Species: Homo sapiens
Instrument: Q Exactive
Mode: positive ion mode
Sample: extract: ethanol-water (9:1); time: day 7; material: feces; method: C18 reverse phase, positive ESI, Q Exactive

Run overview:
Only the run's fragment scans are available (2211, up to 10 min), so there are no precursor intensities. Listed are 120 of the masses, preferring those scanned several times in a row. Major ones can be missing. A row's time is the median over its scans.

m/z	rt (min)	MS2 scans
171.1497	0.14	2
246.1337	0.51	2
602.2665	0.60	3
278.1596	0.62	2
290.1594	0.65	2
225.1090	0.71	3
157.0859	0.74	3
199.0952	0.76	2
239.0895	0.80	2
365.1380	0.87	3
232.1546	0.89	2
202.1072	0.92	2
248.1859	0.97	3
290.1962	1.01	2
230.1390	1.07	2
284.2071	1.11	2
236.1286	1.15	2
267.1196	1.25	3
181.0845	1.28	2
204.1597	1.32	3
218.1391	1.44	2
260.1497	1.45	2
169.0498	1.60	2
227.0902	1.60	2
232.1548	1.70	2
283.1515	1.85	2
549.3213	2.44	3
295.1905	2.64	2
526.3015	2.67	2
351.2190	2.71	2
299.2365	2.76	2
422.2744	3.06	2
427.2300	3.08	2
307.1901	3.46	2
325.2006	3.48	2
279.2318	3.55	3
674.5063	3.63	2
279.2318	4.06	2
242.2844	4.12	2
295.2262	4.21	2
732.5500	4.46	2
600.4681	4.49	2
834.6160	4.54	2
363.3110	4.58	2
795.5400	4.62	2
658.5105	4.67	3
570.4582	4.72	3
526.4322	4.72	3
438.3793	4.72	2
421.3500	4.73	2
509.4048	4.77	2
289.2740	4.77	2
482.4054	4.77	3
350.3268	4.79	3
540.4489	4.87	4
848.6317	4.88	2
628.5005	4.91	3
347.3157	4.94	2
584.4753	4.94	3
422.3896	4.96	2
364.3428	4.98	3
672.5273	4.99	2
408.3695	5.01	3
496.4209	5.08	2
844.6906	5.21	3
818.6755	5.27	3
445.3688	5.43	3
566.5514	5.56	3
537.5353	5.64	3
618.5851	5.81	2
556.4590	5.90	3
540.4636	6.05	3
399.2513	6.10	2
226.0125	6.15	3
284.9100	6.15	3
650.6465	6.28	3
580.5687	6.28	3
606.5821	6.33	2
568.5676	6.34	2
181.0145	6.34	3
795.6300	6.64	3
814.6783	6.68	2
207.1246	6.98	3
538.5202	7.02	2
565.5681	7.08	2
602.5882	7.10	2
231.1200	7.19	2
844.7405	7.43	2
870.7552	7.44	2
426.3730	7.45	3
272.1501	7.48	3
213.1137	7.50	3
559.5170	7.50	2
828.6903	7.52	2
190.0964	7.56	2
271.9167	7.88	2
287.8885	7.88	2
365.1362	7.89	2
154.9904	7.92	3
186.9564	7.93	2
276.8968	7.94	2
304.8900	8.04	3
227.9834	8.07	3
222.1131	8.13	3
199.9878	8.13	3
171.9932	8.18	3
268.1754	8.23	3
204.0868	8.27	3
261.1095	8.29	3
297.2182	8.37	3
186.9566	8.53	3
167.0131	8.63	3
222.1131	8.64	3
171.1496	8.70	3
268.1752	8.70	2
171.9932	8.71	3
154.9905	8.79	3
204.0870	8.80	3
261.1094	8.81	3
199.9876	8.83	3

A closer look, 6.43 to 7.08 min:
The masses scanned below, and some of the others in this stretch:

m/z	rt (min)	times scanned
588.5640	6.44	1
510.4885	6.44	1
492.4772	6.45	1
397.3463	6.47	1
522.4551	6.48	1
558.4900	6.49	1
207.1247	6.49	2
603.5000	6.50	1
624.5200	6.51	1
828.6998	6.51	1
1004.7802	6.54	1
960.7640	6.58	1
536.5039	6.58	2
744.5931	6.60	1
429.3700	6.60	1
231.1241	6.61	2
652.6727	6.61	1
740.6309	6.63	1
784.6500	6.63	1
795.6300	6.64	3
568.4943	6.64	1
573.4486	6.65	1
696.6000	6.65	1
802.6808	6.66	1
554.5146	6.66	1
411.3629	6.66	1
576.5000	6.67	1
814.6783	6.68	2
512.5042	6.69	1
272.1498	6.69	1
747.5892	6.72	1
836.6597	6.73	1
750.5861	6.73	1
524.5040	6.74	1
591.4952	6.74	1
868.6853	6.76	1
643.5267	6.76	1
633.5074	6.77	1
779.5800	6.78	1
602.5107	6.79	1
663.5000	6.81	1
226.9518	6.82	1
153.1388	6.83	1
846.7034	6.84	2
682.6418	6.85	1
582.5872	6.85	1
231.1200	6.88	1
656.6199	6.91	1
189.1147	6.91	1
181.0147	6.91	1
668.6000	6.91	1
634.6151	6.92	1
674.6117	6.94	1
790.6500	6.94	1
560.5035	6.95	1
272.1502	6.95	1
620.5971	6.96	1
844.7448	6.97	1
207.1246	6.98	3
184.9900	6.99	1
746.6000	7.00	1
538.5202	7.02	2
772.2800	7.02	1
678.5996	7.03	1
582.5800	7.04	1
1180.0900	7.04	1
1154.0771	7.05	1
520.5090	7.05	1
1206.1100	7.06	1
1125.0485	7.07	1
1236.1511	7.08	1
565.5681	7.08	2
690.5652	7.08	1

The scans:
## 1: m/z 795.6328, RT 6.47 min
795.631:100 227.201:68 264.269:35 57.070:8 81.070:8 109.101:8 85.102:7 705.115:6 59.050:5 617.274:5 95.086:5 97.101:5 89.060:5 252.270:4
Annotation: Small ions: 109.101 C8H13+, 97.101 C7H13+, 95.086 C7H11+, 89.060 C4H9O2+, 85.102 C6H13+, 81.070 C6H9+, 59.050 C3H7O+, 57.070 C4H9+. No confident formula. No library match.

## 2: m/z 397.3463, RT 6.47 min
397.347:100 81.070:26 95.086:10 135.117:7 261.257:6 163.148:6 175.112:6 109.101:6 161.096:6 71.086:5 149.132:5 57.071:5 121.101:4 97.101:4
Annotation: Likely formula C28H44O ([M+H]+, ion C28H45O+). Class: Steroids and steroid derivatives.
Peaks:
  397.347 C28H45O+ (precursor)
  261.257 C19H33+
  175.112 C12H15O+
  163.148 C12H19+
  161.096 C11H13O+
  149.132 C11H17+
  135.117 C10H15+
  121.101 C9H13+
  109.101 C8H13+
  97.101 C7H13+
  95.086 C7H11+
  81.070 C6H9+
  71.086 C5H11+
  57.071 C4H9+
Ranked candidates for C28H44O [M+H]+:
  campesta-3,5-dien-7-one, CC(C)C(C)CCC(C)C1CCC2C3C(=O)C=C4C=CCCC4(C)C3CCC12C: 0.10
  something else: 0.90

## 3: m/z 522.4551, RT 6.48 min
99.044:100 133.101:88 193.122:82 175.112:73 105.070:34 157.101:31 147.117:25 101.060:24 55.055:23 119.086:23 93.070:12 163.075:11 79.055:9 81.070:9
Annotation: Small ions: 157.101 C12H13+, 147.117 C11H15+, 133.101 C10H13+, 119.086 C9H11+, 105.070 C8H9+, 101.060 C5H9O2+, 99.044 C5H7O2+, 93.070 C7H9+, 81.070 C6H9+, 79.055 C6H7+, 55.055 C4H7+. No confident formula. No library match.

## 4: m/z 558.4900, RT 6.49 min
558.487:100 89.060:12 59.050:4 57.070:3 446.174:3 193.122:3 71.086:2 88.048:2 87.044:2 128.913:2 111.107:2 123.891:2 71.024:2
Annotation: Tentative formulas, best first: C36H64NO3+, score 0.61. The first would be C36H63NO3 as [M+H]+. Assuming C36H64NO3+: assigned product ions: 193.122 C12H17O2+, 87.044 C4H7O2+, 71.086 C5H11+, 59.050 C3H7O+, 57.070 C4H9+. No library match.

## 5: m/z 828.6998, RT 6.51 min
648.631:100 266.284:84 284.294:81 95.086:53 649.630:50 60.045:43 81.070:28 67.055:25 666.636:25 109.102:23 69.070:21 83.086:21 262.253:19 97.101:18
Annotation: Small ions: 109.102 C8H13+, 97.101 C7H13+, 95.086 C7H11+, 83.086 C6H11+, 81.070 C6H9+, 69.070 C5H9+, 67.055 C5H7+, 60.045 C2H6NO+. No confident formula. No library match.

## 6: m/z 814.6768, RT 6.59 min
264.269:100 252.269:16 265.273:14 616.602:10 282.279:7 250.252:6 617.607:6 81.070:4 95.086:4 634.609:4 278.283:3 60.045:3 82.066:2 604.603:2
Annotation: Lipid HexCer 41:1;O3 (C47H91NO9, [M+H]+); chains and positions are not fixed.
Peaks:
  616.602 C41H78NO2+
  282.279 C18H36NO+
  264.269 C18H34N+
  252.269 C17H34N+
  81.070 C6H9+

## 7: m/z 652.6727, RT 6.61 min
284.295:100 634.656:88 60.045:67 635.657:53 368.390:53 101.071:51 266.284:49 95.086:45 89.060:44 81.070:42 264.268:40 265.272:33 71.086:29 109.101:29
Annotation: Small ions: 109.101 C8H13+, 101.071 C4H9N2O+, 95.086 C7H11+, 89.060 C4H9O2+, 81.070 C6H9+, 71.086 C5H11+, 60.045 C2H6NO+. No confident formula. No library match.

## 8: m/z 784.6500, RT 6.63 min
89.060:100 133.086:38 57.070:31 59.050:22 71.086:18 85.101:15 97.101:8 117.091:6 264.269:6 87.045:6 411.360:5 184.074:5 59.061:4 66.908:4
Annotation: Likely formula C42H86O11 ([M+NH4]+, ion C42H90NO11+).
Peaks:
  264.269 C18H34N+
  117.091 C6H13O2+
  97.101 C7H13+
  87.045 C4H7O2+
  85.101 C6H13+
  71.086 C5H11+
  59.050 C3H7O+
  57.070 C4H9+
Ranked candidates for C42H86O11 [M+NH4]+:
  CCCCCCCCCCCCCCCCCCCCCCOCCOCCOCCOCCOCCOCCOCCOCCOCCOCCO: 0.43
  CCCCCCCCCCCCCCCCCCCCOCC(C)OCC(C)OCCOCCOCCOCCOCCOCCOCCOCCO (in silico): 0.03
  something else: 0.54

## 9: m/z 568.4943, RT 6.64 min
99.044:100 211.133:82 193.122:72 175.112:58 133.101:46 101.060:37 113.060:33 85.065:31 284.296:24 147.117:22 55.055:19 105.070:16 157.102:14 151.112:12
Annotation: Formula only (level 4): ion C34H66NO5+; adduct uncertain.
Peaks:
  284.296 C18H38NO+
  211.133 C12H19O3+
  193.122 C12H17O2+
  175.112 C12H15O+
  157.102 C12H13+
  151.112 C10H15O+
  147.117 C11H15+
  133.101 C10H13+
  113.060 C6H9O2+
  105.070 C8H9+
  101.060 C5H9O2+
  99.044 C5H7O2+
  85.065 C5H9O+
  55.055 C4H7+

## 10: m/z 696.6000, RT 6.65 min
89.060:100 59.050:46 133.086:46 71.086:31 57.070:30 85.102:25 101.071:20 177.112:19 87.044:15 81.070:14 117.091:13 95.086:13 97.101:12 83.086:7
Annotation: Likely formula C38H78O9 ([M+NH4]+, ion C38H82NO9+). Class: Organooxygen compounds.
Peaks:
  117.091 C6H13O2+
  97.101 C7H13+
  95.086 C7H11+
  87.044 C4H7O2+
  85.102 C6H13+
  83.086 C6H11+
  81.070 C6H9+
  71.086 C5H11+
  59.050 C3H7O+
  57.070 C4H9+
Ranked candidates for C38H78O9 [M+NH4]+:
  CCCCCCCCCCCCCCCCCCCCCCOCCOCCOCCOCCOCCOCCOCCOCCO (in silico): 0.18
  something else: 0.82

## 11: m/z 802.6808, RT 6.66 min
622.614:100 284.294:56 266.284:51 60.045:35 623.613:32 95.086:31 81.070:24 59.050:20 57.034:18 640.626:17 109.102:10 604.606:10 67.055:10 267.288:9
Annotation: Lipid HexCer 40:0;O3 (C46H91NO9, [M+H]+); chains and positions are not fixed.
Peaks:
  640.626 C40H82NO4+
  623.613 C44H79O+
  622.614 C40H80NO3+
  604.606 C40H78NO2+
  284.294 C18H38NO+
  266.284 C18H36N+
  109.102 C8H13+
  95.086 C7H11+
  81.070 C6H9+
  67.055 C5H7+
  60.045 C2H6NO+
  59.050 C3H7O+
  57.034 C3H5O+

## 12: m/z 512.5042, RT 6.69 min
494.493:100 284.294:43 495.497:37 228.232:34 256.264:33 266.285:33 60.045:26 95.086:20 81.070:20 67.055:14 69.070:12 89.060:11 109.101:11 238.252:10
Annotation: A weak lead: Cer 32:0;O2, C32H65NO3, [M+H]+.
Peaks:
  494.493 C32H64NO2+
  284.294 C18H38NO+
  266.285 C18H36N+
  256.264 C16H34NO+
  238.252 C16H32N+
  228.232 C14H30NO+
  109.101 C8H13+
  95.086 C7H11+
  81.070 C6H9+
  69.070 C5H9+
  67.055 C5H7+
  60.045 C2H6NO+

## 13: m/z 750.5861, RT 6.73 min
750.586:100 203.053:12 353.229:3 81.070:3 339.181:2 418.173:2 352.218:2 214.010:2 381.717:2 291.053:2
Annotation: Likely formula C42H81NO8 ([M+Na]+, ion C42H81NNaO8+). Class: Sphingolipids.
Peaks:
  750.586 C42H81NNaO8+ (precursor)
  353.229 C18H34NaO5+
  339.181 C18H27O6+
  203.053 C6H12NaO6+
  81.070 C6H9+

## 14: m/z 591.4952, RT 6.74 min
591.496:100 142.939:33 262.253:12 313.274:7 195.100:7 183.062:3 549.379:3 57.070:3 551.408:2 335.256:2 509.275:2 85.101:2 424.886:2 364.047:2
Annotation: Best ion formula, uncertain: C35H68NaO5+. Another ion of the same compound would help confirm this.

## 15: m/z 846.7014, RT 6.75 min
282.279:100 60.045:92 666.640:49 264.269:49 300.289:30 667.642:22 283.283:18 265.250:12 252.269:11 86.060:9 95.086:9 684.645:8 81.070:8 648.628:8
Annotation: Likely formula C48H95NO10 ([M+H]+, ion C48H96NO10+).
Peaks:
  666.640 C42H84NO4+
  648.628 C42H82NO3+
  300.289 C18H38NO2+
  282.279 C18H36NO+
  264.269 C18H34N+
  252.269 C17H34N+
  95.086 C7H11+
  86.060 C4H8NO+
  81.070 C6H9+
  60.045 C2H6NO+

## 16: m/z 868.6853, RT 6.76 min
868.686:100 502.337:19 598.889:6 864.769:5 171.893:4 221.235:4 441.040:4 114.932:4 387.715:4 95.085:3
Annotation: Elutes with scan 15, and the two masses fit one molecule, C48H95NO10, as [M+H]+ there and [M+Na]+ here. That would make the ion C48H95NNaO10+.

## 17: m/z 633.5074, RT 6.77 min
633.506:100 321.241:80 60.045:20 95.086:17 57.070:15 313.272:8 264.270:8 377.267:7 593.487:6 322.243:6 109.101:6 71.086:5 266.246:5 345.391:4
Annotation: Best ion formula, uncertain: C37H70NaO6+.
Peaks:
  633.506 C37H70NaO6+ (precursor)
  377.267 C21H38NaO4+
  321.241 C18H34NaO3+
  109.101 C8H13+
  95.086 C7H11+
  71.086 C5H11+
  57.070 C4H9+

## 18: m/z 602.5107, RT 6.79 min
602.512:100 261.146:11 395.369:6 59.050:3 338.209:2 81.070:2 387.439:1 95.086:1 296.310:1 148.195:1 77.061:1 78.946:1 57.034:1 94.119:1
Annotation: Likely the lipid Cer 36:2;O3 (C36H69NO4, [M+Na]+). Another ion of the same compound would help confirm this.
Peaks:
  602.512 C36H69NNaO4+ (precursor)
  261.146 C14H22NaO3+
  95.086 C7H11+
  81.070 C6H9+
  77.061 C3H9O2+
  59.050 C3H7O+
  57.034 C3H5O+

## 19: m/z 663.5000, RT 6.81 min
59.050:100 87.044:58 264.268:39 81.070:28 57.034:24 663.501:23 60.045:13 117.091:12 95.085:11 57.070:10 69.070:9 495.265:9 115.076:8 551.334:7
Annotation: Small ions: 115.076 C6H11O2+, 95.085 C7H11+, 87.044 C4H7O2+, 81.070 C6H9+, 69.070 C5H9+, 60.045 C2H6NO+, 59.050 C3H7O+, 57.070 C4H9+, 57.034 C3H5O+. No confident formula. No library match.

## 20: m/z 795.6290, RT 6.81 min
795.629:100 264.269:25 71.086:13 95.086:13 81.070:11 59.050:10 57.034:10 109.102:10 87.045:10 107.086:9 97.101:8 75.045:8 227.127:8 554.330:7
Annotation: Small ions: 109.102 C8H13+, 107.086 C8H11+, 97.101 C7H13+, 95.086 C7H11+, 87.045 C4H7O2+, 81.070 C6H9+, 75.045 C3H7O2+, 71.086 C5H11+, 59.050 C3H7O+, 57.034 C3H5O+. No confident formula. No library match.

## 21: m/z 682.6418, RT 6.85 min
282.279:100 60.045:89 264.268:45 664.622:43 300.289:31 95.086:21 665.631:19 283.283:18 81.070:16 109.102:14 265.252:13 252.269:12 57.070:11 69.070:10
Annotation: Small ions: 109.102 C8H13+, 95.086 C7H11+, 81.070 C6H9+, 69.070 C5H9+, 60.045 C2H6NO+, 57.070 C4H9+. No confident formula. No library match.

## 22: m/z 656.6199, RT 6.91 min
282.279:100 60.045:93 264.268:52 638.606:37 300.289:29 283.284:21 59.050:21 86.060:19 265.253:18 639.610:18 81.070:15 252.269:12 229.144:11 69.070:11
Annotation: The ion is C40H82NO5+. Class: Sphingolipids.
Peaks:
  638.606 C40H80NO4+
  300.289 C18H38NO2+
  282.279 C18H36NO+
  265.253 C18H33O+
  264.268 C18H34N+
  252.269 C17H34N+
  229.144 C12H21O4+
  86.060 C4H8NO+
  81.070 C6H9+
  69.070 C5H9+
  60.045 C2H6NO+
  59.050 C3H7O+

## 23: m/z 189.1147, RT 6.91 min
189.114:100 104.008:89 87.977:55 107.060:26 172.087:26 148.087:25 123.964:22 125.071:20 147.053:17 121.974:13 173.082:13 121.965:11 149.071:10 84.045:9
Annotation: Best ion formula, uncertain: C10H13N4+.

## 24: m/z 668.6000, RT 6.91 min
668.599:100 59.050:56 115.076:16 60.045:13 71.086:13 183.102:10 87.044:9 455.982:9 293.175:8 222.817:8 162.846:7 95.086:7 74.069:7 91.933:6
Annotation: Small ions: 115.076 C6H11O2+, 95.086 C7H11+, 87.044 C4H7O2+, 71.086 C5H11+, 60.045 C2H6NO+, 59.050 C3H7O+. Tentative formulas, best first: C44H78NO3+, score 0.39. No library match.

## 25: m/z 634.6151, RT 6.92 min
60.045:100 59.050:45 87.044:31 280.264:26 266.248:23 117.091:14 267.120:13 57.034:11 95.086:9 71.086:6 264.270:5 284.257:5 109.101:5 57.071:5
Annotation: Best ion formula, uncertain: C41H80NO3+. Another ion of the same compound would help confirm this.
Peaks:
  284.257 C17H34NO2+
  280.264 C18H34NO+
  266.248 C17H32NO+
  264.270 C18H34N+
  117.091 C6H13O2+
  109.101 C8H13+
  95.086 C7H11+
  87.044 C4H7O2+
  71.086 C5H11+
  60.045 C2H6NO+
  59.050 C3H7O+
  57.071 C4H9+
  57.034 C3H5O+

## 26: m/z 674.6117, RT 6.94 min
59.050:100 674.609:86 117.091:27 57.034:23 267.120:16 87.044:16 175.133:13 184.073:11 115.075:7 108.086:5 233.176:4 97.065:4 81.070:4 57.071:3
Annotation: Small ions: 117.091 C6H13O2+, 87.044 C4H7O2+, 59.050 C3H7O+, 57.034 C3H5O+. Tentative formulas, best first: C43H80NO4+, score 0.24. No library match.

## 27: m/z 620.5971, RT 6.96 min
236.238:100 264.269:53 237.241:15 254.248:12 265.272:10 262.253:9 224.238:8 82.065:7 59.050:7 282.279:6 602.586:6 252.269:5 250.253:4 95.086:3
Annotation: Cer 40:2;O2, C40H77NO3, [M+H]+; ceramide by its class-specific fragments.
Peaks:
  602.586 C40H76NO2+
  282.279 C18H36NO+
  264.269 C18H34N+
  262.253 C18H32N+
  254.248 C16H32NO+
  252.269 C17H34N+
  236.238 C16H30N+
  224.238 C15H30N+
  82.065 C5H8N+
  59.050 C3H7O+

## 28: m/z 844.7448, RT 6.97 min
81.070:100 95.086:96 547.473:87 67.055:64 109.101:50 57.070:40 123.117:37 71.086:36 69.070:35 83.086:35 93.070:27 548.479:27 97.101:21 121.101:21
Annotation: Likely formula C53H94O6 ([M+NH4]+, ion C53H98NO6+).
Peaks:
  547.473 C35H63O4+
  123.117 C9H15+
  121.101 C9H13+
  109.101 C8H13+
  97.101 C7H13+
  95.086 C7H11+
  93.070 C7H9+
  83.086 C6H11+
  81.070 C6H9+
  71.086 C5H11+
  69.070 C5H9+
  67.055 C5H7+
  57.070 C4H9+

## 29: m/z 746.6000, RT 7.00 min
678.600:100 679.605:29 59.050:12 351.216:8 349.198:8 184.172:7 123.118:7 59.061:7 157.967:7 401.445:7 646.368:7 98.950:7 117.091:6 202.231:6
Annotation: Small ions: 123.118 C9H15+, 117.091 C6H13O2+, 59.061 C2H7N2+, 59.050 C3H7O+. No confident formula. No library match.

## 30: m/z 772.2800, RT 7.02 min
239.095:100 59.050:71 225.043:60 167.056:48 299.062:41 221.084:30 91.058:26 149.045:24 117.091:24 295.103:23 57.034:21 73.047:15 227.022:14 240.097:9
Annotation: Reads as siloxane background ion.

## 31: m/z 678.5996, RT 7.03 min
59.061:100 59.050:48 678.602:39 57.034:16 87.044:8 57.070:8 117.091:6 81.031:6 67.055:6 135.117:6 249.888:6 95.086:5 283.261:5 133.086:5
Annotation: Best ion formula, uncertain: C40H81NNaO5+. Another ion of the same compound would help confirm this.

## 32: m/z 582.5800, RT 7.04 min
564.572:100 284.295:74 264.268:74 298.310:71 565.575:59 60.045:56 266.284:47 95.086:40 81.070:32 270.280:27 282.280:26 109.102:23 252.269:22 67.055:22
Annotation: Likely formula C37H75NO3 ([M+H]+, ion C37H76NO3+). Class: Sphingolipids.
Peaks:
  564.572 C37H74NO2+
  298.310 C19H40NO+
  284.295 C18H38NO+
  282.280 C18H36NO+
  270.280 C17H36NO+
  266.284 C18H36N+
  264.268 C18H34N+
  252.269 C17H34N+
  109.102 C8H13+
  95.086 C7H11+
  81.070 C6H9+
  67.055 C5H7+
  60.045 C2H6NO+

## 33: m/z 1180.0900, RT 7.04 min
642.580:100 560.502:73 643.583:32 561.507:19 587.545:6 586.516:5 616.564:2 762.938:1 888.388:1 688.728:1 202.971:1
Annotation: Best ion formula, uncertain: C76H143N2O6+. Another ion of the same compound would help confirm this. Much of the strong signal is not assigned to this ion.

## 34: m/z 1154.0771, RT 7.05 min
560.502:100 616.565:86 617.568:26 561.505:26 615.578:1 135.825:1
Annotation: Best ion formula, uncertain: C72H142N2NaO6+. Another ion of the same compound would help confirm this. Much of the strong signal is not assigned to this ion.

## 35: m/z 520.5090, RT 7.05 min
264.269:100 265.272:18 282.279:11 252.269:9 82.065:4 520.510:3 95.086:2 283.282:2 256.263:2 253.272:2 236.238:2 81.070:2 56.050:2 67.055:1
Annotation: [M+H-H2O]+ of Cer 18:1;O2/16:0, C34H67NO3 (rule-based lipid annotation). Double-bond positions are not determined.
Peaks:
  520.510 C34H66NO2+ (precursor)
  282.279 C18H36NO+
  264.269 C18H34N+
  252.269 C17H34N+
  82.065 C5H8N+

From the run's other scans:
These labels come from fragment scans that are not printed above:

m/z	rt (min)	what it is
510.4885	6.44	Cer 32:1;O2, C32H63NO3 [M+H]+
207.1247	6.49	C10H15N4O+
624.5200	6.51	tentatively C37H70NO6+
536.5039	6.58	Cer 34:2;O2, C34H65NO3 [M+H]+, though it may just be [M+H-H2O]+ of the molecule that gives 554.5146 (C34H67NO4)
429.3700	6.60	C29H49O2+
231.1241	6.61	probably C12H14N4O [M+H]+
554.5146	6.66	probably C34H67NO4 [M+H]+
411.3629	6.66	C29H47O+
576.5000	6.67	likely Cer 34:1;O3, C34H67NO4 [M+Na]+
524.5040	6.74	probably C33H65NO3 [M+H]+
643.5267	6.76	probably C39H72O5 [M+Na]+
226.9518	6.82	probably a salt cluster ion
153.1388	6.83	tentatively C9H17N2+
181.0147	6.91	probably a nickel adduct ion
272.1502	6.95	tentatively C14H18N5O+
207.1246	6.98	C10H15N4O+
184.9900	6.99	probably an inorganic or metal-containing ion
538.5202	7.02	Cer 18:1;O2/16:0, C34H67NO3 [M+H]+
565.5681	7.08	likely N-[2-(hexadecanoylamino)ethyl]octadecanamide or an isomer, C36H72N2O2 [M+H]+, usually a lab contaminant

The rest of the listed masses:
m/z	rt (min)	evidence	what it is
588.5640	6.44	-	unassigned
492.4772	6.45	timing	probably [M+H-H2O]+ of the molecule that gives 510.4885 (Cer 32:1;O2)
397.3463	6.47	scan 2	probably C28H44O [M+H]+
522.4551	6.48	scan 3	unassigned
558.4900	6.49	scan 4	unassigned
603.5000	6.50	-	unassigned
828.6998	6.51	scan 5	unassigned
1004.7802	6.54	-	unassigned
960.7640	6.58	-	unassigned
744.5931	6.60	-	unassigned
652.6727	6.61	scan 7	unassigned
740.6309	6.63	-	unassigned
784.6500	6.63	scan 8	probably C42H86O11 [M+NH4]+
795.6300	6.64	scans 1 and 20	unassigned
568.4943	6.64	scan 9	C34H66NO5+
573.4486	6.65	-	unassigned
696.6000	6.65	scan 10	probably C38H78O9 [M+NH4]+
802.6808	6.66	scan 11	HexCer 40:0;O3, C46H91NO9 [M+H]+
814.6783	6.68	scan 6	HexCer 41:1;O3, C47H91NO9 [M+H]+
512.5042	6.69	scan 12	tentatively Cer 32:0;O2, C32H65NO3 [M+H]+
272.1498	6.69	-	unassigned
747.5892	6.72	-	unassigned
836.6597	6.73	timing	probably [M+Na]+ of the molecule that gives 814.6783 (HexCer 41:1;O3)
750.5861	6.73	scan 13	probably C42H81NO8 [M+Na]+
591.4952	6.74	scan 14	tentatively C35H68NaO5+
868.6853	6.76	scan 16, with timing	probably [M+Na]+ of the molecule that gives 846.7034 (C48H95NO10)
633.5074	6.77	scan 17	tentatively C37H70NaO6+
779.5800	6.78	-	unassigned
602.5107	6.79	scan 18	likely Cer 36:2;O3, C36H69NO4 [M+Na]+
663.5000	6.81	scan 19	unassigned
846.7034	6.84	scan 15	probably C48H95NO10 [M+H]+
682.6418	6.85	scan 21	unassigned
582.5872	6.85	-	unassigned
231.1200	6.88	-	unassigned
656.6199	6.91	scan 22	C40H82NO5+
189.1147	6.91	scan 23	tentatively C10H13N4+
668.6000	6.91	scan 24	unassigned
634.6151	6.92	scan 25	tentatively C41H80NO3+
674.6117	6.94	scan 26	unassigned
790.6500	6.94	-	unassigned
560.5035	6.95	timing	probably [M+Na]+ of the molecule that gives 538.5202 (Cer 18:1;O2/16:0)
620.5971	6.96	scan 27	Cer 40:2;O2, C40H77NO3 [M+H]+
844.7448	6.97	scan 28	probably C53H94O6 [M+NH4]+
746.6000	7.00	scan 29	unassigned
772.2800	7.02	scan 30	probably a siloxane background ion
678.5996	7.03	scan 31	tentatively C40H81NNaO5+
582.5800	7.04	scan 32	probably C37H75NO3 [M+H]+
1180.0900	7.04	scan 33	tentatively C76H143N2O6+ (the spectrum may be mixed)
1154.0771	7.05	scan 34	tentatively C72H142N2NaO6+ (the spectrum may be mixed)
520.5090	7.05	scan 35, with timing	probably [M+H-H2O]+ of the molecule that gives 538.5202 (Cer 18:1;O2/16:0)
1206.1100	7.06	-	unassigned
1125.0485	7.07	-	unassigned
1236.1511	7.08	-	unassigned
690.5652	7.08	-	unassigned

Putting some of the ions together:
- At 6.44 min, 2 masses probably come from one molecule, Cer 32:1;O2 (C32H63NO3): 510.4885 [M+H]+ and 492.4772 [M+H-H2O]+.
- At 6.68 min, 2 masses probably come from one molecule, HexCer 41:1;O3 (C47H91NO9): 814.6783 [M+H]+ and 836.6597 [M+Na]+.
- At 6.84 min, 2 masses probably come from one molecule, C48H95NO10: 846.7034 [M+H]+ and 868.6853 [M+Na]+.
- At 7.02 min, 3 masses probably come from one molecule, Cer 18:1;O2/16:0 (C34H67NO3): 538.5202 [M+H]+, 560.5035 [M+Na]+ and 520.5090 [M+H-H2O]+.